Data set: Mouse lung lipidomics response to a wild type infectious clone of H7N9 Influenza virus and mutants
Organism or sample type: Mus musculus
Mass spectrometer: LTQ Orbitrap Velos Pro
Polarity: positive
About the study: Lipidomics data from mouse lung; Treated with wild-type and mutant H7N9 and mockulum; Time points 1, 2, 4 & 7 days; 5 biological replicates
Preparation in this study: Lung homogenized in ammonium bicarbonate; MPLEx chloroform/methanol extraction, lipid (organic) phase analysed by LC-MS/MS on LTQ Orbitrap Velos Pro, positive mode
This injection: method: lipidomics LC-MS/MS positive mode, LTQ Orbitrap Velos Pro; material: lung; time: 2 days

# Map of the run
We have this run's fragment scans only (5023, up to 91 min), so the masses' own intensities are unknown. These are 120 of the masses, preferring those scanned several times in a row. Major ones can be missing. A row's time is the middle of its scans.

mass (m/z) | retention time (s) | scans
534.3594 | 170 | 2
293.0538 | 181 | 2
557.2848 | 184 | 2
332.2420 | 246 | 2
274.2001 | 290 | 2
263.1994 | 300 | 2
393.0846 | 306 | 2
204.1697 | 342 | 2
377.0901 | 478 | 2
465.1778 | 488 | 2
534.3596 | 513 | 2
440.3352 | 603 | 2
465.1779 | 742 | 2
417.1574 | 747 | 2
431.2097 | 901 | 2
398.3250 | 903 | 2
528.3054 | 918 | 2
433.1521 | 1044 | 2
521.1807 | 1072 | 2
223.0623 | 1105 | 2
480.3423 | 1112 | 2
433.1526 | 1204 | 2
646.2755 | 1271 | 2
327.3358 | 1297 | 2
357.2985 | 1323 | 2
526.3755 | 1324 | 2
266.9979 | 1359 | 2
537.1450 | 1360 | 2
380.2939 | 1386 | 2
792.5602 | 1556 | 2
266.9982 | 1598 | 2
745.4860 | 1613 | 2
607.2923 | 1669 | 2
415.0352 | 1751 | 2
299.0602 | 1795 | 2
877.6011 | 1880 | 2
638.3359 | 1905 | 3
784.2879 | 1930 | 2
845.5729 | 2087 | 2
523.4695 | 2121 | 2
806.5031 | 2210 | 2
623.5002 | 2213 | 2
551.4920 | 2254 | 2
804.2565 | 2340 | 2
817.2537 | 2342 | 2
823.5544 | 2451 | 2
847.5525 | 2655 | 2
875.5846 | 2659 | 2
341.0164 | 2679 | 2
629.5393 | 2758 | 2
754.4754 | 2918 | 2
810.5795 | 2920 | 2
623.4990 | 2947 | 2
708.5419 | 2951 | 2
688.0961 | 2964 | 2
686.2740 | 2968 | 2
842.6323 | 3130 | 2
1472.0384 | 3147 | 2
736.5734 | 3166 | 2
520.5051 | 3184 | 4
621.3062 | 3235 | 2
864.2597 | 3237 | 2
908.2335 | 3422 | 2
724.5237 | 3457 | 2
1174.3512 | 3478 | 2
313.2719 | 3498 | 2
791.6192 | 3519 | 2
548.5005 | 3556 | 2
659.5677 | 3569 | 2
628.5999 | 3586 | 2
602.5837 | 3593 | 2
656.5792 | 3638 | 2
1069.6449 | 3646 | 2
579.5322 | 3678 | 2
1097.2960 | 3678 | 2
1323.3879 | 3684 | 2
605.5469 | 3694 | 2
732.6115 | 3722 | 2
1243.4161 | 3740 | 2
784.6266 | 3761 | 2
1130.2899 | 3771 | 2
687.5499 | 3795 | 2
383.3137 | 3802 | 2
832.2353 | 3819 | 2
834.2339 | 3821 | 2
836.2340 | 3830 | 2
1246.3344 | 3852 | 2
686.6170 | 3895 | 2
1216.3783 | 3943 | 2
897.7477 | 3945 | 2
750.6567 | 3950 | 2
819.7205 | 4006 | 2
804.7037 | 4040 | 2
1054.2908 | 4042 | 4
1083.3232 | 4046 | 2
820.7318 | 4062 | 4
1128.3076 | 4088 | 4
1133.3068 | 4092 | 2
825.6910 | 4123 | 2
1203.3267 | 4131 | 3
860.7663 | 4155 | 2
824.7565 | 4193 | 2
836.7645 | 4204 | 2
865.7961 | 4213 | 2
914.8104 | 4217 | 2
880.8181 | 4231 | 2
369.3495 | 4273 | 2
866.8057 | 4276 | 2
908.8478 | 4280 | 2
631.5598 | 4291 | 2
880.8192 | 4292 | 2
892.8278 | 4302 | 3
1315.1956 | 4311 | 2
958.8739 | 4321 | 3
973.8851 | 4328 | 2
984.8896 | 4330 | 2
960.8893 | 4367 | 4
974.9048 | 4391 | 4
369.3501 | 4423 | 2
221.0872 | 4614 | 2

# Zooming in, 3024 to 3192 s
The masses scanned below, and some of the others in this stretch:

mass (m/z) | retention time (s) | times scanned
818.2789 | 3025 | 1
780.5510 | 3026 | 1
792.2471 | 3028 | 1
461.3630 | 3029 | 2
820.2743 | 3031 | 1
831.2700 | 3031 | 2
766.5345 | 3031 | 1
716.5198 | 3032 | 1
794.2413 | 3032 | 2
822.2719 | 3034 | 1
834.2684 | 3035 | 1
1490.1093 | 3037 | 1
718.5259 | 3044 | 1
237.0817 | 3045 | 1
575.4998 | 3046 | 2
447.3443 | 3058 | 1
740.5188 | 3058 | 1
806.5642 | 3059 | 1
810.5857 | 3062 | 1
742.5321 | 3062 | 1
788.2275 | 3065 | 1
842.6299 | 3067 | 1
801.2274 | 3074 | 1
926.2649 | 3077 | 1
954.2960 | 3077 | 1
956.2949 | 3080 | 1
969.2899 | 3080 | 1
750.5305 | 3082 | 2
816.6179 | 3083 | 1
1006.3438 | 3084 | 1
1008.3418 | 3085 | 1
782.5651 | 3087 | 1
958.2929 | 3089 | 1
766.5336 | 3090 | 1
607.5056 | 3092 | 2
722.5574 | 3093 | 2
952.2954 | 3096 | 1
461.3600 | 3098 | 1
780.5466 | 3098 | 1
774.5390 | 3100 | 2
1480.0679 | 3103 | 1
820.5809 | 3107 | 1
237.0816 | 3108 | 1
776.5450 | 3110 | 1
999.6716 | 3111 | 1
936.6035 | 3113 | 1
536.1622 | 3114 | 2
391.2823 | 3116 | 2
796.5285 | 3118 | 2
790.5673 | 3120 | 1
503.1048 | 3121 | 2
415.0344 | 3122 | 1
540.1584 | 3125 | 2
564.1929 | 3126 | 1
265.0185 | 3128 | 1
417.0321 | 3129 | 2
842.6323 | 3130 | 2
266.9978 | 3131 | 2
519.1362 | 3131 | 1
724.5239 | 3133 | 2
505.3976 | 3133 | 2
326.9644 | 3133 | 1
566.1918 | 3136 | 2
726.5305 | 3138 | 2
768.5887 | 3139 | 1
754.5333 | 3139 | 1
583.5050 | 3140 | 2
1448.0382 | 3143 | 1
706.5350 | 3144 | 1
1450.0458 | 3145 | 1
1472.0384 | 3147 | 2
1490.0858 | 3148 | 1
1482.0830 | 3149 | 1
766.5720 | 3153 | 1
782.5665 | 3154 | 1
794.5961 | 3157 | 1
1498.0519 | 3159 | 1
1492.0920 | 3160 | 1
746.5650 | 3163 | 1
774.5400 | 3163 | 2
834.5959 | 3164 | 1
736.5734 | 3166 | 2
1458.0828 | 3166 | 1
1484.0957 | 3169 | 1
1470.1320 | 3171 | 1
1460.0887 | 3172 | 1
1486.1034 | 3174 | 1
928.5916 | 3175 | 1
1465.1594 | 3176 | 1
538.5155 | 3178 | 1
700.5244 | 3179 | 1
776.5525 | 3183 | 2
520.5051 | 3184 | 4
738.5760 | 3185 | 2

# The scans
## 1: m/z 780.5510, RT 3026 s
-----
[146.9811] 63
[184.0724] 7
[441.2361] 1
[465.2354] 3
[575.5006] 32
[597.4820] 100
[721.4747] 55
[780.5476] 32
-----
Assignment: Ion C42H80NNaO8P+, likely [M+Na]+ of C42H80NO8P; structure open. Estimated probability 0.83.
Assigned peaks:
- 146.9811 C2H5NaO4P+
- 721.4747 C39H71NaO8P+
- 780.5476 C42H80NNaO8P+ (precursor)

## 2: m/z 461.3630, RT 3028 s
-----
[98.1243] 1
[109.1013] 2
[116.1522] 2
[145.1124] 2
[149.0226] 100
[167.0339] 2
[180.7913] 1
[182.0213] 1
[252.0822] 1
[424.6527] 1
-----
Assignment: Ion C29H49O4+, likely [M+H]+ of C29H48O4; structure open. Estimated probability 0.97.
Assigned peaks:
- 149.0226 C8H5O3+
Ranked candidates for C29H48O4 [M+H]+:
- 1-O-decyl 2-O-undecyl benzene-1,2-dicarboxylate, CCCCCCCCCCCOC(=O)c1ccccc1C(=O)OCCCCCCCCCC (0.25)
- CCCCCCCCCCCCCCOC(=O)c1ccccc1C(=O)OC(C(C)C)C(C)C (0.04)
- 2-O-heptan-2-yl 1-O-tetradecyl benzene-1,2-dicarboxylate, CCCCCCCCCCCCCCOC(=O)c1ccccc1C(=O)OC(C)CCCCC (0.03)
- 1-O-decyl 2-O-(9-methyldecyl) benzene-1,2-dicarboxylate, CCCCCCCCCCOC(=O)c1ccccc1C(=O)OCCCCCCCCC(C)C (0.03)
- none of these (0.65)

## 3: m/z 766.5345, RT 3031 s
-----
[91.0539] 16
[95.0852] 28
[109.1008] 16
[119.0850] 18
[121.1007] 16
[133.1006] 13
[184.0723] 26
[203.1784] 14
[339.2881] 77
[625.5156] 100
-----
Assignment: Ion formula C43H77NO8P+; adduct and structure open. Estimated probability 1.00. Class: Glycerophospholipids.
Assigned peaks:
- 91.0539 C7H7+
- 95.0852 C7H11+
- 109.1008 C8H13+
- 119.0850 C9H11+
- 121.1007 C9H13+
- 133.1006 C10H13+
- 184.0723 C5H15NO4P+
- 203.1784 C15H23+
- 339.2881 C21H39O3+

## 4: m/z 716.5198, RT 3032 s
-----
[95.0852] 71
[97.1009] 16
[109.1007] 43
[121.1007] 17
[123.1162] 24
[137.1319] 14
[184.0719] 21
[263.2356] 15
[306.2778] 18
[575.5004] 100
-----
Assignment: Ion formula C39H75NO8P+; adduct and structure open. Estimated probability 1.00.
Assigned peaks:
- 95.0852 C7H11+
- 97.1009 C7H13+
- 109.1007 C8H13+
- 121.1007 C9H13+
- 123.1162 C9H15+
- 137.1319 C10H17+
- 184.0719 C5H15NO4P+
- 263.2356 C18H31O+
- 306.2778 C20H36NO+
- 575.5004 C37H67O4+

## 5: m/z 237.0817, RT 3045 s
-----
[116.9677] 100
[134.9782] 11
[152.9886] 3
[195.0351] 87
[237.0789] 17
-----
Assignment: Likely inorganic or metal-containing ion. Estimated probability 0.93.

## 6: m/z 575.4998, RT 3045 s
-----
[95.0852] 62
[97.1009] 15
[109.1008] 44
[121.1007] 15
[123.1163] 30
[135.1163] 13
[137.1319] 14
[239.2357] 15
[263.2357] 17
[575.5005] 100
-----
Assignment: Ion formula C37H67O4+; adduct and structure open. Estimated probability 0.99.
Assigned peaks:
- 95.0852 C7H11+
- 97.1009 C7H13+
- 109.1008 C8H13+
- 121.1007 C9H13+
- 123.1163 C9H15+
- 135.1163 C10H15+
- 137.1319 C10H17+
- 239.2357 C16H31O+
- 263.2357 C18H31O+
- 575.5005 C37H67O4+ (precursor)

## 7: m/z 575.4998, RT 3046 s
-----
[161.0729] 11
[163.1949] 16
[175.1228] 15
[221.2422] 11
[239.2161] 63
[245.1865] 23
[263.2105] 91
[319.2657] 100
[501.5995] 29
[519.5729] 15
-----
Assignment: Ion formula C37H67O4+; adduct and structure open. This scan alone may not settle the call.

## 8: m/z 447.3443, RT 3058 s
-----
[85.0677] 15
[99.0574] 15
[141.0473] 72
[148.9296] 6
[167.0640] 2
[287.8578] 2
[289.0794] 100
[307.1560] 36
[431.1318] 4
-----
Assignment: Ion formula probably C28H47O4+. This scan alone may not settle the call. Much of the strong signal is not assigned to this ion.

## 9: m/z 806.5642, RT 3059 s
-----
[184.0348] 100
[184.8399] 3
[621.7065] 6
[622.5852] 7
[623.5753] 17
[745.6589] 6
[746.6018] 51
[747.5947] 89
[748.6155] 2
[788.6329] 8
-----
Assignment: Ion formula probably C46H81NO8P+.

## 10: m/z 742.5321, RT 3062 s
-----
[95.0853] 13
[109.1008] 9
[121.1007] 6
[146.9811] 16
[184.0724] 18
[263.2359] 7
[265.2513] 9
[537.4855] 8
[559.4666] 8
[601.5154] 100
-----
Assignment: Ion formula C41H77NO8P+; adduct and structure open. Estimated probability 1.00. Class: Glycerophospholipids.
Assigned peaks:
- 95.0853 C7H11+
- 109.1008 C8H13+
- 121.1007 C9H13+
- 184.0724 C5H15NO4P+
- 263.2359 C18H31O+
- 265.2513 C18H33O+
- 537.4855 C34H65O4+
- 601.5154 C39H69O4+

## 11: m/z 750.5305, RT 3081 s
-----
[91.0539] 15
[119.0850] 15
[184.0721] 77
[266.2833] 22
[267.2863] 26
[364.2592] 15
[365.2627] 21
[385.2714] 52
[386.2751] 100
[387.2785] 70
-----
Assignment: Fragments with one fitting formula: 119.0850 C9H11+, 91.0539 C7H7+.

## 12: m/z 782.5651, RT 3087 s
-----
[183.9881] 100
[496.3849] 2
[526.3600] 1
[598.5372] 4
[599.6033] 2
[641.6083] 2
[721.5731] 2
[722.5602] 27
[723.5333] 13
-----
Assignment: Ion formula probably C44H81NO8P+.

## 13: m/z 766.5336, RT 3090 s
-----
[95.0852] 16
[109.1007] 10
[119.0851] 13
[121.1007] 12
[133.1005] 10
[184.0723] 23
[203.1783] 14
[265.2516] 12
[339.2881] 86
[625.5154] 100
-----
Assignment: Ion formula C43H77NO8P+; adduct and structure open. Estimated probability 1.00. Class: Glycerophospholipids.
Assigned peaks:
- 95.0852 C7H11+
- 109.1007 C8H13+
- 119.0851 C9H11+
- 121.1007 C9H13+
- 133.1005 C10H13+
- 184.0723 C5H15NO4P+
- 203.1783 C15H23+
- 265.2516 C18H33O+
- 339.2881 C21H39O3+

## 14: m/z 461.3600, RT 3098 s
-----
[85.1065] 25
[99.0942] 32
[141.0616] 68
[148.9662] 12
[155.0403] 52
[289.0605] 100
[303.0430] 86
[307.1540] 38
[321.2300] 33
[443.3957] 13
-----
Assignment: Ion formula probably C29H49O4+. This scan alone may not settle the call. Much of the strong signal is not assigned to this ion.

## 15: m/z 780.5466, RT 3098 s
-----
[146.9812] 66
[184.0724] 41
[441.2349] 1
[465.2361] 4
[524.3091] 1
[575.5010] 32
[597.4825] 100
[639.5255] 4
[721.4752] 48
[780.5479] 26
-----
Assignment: Ion C42H80NNaO8P+, likely [M+Na]+ of C42H80NO8P; structure open. Estimated probability 0.96. Class: Glycerophospholipids.
Assigned peaks:
- 146.9812 C2H5NaO4P+
- 721.4752 C39H71NaO8P+
- 780.5479 C42H80NNaO8P+ (precursor)

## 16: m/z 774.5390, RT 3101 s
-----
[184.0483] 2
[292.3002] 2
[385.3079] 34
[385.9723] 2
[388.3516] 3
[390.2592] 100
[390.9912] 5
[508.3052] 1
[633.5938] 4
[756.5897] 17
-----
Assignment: Ion formula C45H77NO7P+; adduct and structure open. This scan alone may not settle the call.

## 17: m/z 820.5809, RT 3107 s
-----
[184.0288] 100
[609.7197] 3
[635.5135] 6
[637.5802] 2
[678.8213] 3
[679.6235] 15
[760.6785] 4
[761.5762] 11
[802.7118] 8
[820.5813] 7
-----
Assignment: Ion formula probably C47H83NO8P+.

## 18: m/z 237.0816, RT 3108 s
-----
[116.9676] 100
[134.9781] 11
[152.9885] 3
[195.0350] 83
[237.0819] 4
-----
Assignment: Likely inorganic or metal-containing ion. Estimated probability 0.93.

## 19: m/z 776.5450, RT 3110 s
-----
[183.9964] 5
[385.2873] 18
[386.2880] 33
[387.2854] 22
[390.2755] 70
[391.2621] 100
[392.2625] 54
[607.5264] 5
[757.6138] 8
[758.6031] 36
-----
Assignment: Ion formula probably C45H77NO7P+. What was isolated is the M+2 isotope of that ion. Estimated probability 0.69.

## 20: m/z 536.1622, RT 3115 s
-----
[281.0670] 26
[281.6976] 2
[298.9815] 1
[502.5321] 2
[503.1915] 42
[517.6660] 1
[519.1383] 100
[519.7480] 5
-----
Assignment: Likely siloxane background ion. This scan alone may not settle the call. Estimated probability 0.93.

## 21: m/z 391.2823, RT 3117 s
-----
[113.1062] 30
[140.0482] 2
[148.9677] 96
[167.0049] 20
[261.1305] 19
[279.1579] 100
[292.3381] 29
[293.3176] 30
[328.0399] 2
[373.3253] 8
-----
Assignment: Ion formula probably C24H39O4+. Much of the strong signal is not assigned to this ion.

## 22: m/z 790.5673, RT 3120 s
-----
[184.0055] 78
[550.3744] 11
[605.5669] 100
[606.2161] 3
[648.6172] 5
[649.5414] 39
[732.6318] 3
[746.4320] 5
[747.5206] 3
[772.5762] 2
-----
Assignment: Ion formula probably C44H82NNaO7P+. Another ion of the same compound would help confirm this. Estimated probability 0.68.

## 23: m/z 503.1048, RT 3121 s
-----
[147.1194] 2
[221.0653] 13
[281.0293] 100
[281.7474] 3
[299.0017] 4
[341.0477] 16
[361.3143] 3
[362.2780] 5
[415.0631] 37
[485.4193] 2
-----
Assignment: Likely siloxane background ion. This scan alone may not settle the call. Estimated probability 0.93.

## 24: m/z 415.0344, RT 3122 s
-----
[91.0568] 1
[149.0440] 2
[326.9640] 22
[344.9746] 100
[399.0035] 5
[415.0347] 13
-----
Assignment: Likely inorganic or metal-containing ion. This scan alone may not settle the call. Estimated probability 0.78.

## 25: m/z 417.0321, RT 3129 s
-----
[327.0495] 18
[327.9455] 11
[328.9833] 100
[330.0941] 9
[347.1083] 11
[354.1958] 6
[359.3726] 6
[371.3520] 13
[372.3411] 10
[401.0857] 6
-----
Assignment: Likely inorganic or metal-containing ion. This scan alone may not settle the call. Estimated probability 0.78.

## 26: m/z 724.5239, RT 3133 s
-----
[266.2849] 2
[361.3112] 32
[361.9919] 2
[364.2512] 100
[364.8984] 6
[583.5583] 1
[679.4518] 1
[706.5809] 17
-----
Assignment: Ion formula C41H75NO7P+; adduct and structure open. Estimated probability 0.98. Class: Glycerophospholipids. This scan alone may not settle the call.

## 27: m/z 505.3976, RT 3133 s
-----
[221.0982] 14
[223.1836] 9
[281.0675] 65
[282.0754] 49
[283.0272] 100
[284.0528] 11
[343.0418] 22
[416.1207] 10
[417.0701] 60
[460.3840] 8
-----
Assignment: Likely siloxane background ion. This scan alone may not settle the call. Estimated probability 0.93.

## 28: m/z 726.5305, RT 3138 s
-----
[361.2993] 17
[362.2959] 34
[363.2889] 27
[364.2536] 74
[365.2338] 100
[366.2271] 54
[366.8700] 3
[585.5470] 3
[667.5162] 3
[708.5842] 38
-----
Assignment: Ion formula probably C41H75NO7P+. What was isolated is the M+2 isotope of that ion. Estimated probability 0.82.

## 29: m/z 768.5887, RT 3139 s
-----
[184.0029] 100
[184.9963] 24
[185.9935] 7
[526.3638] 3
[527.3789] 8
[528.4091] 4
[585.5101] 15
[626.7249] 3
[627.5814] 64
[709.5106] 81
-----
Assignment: Ion formula probably C44H83NO7P+. This scan alone may not settle the call. Estimated probability 0.64.
Assigned peaks:
- 185.9935 C6H5NO4P+
- 585.5101 C38H67NO3+•
- 627.5814 C39H80O3P+

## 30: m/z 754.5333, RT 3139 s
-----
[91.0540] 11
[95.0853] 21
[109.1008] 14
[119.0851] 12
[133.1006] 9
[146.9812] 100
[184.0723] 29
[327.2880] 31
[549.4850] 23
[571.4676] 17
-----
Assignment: Ion formula C42H77NO8P+; adduct and structure open. Estimated probability 0.97.
Assigned peaks:
- 91.0540 C7H7+
- 95.0853 C7H11+
- 109.1008 C8H13+
- 119.0851 C9H11+
- 133.1006 C10H13+
- 184.0723 C5H15NO4P+
- 327.2880 C20H39O3+
- 549.4850 C35H65O4+
- 571.4676 C37H63O4+

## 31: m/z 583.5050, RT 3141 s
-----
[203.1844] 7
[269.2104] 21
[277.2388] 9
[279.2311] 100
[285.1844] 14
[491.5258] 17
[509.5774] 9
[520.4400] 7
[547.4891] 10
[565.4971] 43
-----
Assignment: Ion formula probably C39H67O3+. Estimated probability 0.54.
Assigned peaks:
- 269.2104 C16H29O3+
- 279.2311 C18H31O2+
- 285.1844 C19H25O2+
- 565.4971 C39H65O2+

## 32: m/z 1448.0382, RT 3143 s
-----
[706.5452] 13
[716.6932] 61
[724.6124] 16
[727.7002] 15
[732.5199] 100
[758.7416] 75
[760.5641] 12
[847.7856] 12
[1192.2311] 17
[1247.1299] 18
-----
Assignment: Ion formula probably C82H149N2O14P2+. Another ion of the same compound would help confirm this. Much of the strong signal is not assigned to this ion.

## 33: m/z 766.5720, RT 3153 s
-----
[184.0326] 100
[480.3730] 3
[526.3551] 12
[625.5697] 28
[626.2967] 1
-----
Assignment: Ion formula probably C44H81NO7P+.

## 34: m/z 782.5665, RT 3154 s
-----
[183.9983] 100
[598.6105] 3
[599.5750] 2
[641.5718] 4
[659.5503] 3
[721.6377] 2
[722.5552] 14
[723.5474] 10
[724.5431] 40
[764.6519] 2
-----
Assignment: Ion formula probably C44H81NO8P+. Much of the strong signal is not assigned to this ion.

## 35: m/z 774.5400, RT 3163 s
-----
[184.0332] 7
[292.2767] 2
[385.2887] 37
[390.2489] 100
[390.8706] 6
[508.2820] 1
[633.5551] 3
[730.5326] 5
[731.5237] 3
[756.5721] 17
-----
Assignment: Ion formula C45H77NO7P+; adduct and structure open. This scan alone may not settle the call.

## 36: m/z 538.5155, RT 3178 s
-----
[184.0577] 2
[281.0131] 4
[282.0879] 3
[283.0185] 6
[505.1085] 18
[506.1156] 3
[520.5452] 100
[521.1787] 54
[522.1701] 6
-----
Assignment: Ion formula probably C34H68NO3+. Another ion of the same compound would help confirm this. Much of the strong signal is not assigned to this ion.

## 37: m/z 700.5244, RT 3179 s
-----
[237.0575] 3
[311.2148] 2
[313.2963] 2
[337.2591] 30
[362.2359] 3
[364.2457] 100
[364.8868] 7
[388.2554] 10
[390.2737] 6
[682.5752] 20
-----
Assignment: Ion formula C39H75NO7P+; adduct and structure open. This scan alone may not settle the call. Estimated probability 0.96.
Assigned peaks:
- 337.2591 C20H35NO3+•
- 364.2457 C21H34NO4+
- 390.2737 C20H41NO4P+

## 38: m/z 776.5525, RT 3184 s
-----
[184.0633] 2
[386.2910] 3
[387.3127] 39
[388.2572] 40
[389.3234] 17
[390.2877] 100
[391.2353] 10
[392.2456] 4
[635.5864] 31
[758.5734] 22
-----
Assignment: Ion formula C45H79NO7P+; adduct and structure open. This scan alone may not settle the call. Estimated probability 0.98.
Assigned peaks:
- 387.3127 C25H41NO2+•

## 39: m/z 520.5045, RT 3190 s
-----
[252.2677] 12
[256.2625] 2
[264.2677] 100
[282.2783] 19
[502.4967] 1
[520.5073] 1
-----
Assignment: [M+H-H2O]+ of Cer 18:1;O2/16:0, C34H67NO3 (rule-based lipid annotation).
Assigned peaks:
- 252.2677 C17H34N+
- 264.2677 C18H34N+
- 282.2783 C18H36NO+
- 520.5073 C34H66NO2+ (precursor)

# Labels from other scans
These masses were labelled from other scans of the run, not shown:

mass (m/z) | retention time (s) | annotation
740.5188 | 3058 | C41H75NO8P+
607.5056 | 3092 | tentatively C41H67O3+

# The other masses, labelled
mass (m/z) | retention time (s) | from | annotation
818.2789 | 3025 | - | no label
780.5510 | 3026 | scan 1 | probably C42H80NO8P [M+Na]+
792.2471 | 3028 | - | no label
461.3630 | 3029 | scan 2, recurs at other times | probably C29H48O4 [M+H]+ (perhaps background, or a peak's tail)
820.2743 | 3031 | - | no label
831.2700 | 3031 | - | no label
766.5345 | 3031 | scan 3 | C43H77NO8P+
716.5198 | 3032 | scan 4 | C39H75NO8P+
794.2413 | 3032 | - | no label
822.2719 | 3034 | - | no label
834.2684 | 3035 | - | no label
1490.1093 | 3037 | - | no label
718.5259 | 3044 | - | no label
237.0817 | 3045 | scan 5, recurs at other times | probably an inorganic or metal-containing ion (perhaps background, or a peak's tail)
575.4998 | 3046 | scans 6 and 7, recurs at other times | C37H67O4+ (perhaps background, or a peak's tail)
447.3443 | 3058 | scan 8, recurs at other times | tentatively C28H47O4+ (the spectrum may be mixed) (perhaps background, or a peak's tail)
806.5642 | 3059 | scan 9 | tentatively C46H81NO8P+
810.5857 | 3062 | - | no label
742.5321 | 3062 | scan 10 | C41H77NO8P+
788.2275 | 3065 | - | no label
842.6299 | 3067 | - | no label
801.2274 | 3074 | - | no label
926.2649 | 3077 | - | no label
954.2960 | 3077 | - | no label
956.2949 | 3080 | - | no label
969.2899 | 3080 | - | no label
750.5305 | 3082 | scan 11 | no label
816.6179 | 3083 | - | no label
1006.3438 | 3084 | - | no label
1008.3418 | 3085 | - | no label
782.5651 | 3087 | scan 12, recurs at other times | tentatively C44H81NO8P+ (perhaps background, or a peak's tail)
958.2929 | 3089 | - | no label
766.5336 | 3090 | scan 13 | C43H77NO8P+
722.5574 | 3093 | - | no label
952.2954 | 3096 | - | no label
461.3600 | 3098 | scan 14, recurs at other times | tentatively C29H49O4+ (the spectrum may be mixed) (perhaps background, or a peak's tail)
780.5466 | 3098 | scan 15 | probably C42H80NO8P [M+Na]+
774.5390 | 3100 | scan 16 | probably C45H77NO7P+
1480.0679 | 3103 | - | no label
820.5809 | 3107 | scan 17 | tentatively C47H83NO8P+
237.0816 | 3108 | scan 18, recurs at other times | probably an inorganic or metal-containing ion (perhaps background, or a peak's tail)
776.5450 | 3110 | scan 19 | perhaps an isotope peak of C45H77NO7P+
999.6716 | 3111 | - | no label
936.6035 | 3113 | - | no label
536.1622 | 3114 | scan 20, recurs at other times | probably a siloxane background ion (perhaps background, or a peak's tail)
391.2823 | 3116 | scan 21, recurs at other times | tentatively C24H39O4+ (the spectrum may be mixed) (perhaps background, or a peak's tail)
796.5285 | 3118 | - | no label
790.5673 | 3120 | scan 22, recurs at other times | tentatively C44H82NNaO7P+ (perhaps background, or a peak's tail)
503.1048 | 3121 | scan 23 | probably a siloxane background ion
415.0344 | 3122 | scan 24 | probably an inorganic or metal-containing ion
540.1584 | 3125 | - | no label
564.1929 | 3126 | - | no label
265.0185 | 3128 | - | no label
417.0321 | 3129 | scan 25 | probably an inorganic or metal-containing ion
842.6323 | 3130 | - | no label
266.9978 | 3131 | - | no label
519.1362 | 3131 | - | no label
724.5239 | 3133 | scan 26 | probably C41H75NO7P+
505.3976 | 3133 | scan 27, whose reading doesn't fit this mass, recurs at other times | no label (perhaps background, or a peak's tail)
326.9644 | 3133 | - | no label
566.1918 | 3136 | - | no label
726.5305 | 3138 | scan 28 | perhaps an isotope peak of C41H75NO7P+
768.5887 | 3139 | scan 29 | tentatively C44H83NO7P+
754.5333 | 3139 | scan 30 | C42H77NO8P+
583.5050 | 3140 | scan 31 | tentatively C39H67O3+
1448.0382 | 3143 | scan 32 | tentatively C82H149N2O14P2+ (the spectrum may be mixed)
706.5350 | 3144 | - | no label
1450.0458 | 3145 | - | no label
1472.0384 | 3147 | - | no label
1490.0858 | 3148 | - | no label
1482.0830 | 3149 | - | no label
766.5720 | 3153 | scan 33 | tentatively C44H81NO7P+
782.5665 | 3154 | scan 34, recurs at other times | tentatively C44H81NO8P+ (the spectrum may be mixed) (perhaps background, or a peak's tail)
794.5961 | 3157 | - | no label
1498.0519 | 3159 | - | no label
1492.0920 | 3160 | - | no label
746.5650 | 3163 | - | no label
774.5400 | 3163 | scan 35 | probably C45H77NO7P+
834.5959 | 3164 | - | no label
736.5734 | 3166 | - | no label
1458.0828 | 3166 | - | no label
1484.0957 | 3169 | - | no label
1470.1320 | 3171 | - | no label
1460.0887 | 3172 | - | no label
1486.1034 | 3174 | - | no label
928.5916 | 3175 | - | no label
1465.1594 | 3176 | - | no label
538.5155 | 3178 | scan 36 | tentatively C34H68NO3+ (the spectrum may be mixed)
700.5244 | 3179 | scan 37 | probably C39H75NO7P+
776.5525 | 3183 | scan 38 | probably C45H79NO7P+
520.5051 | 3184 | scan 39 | Cer 18:1;O2/16:0, C34H67NO3 [M+H-H2O]+
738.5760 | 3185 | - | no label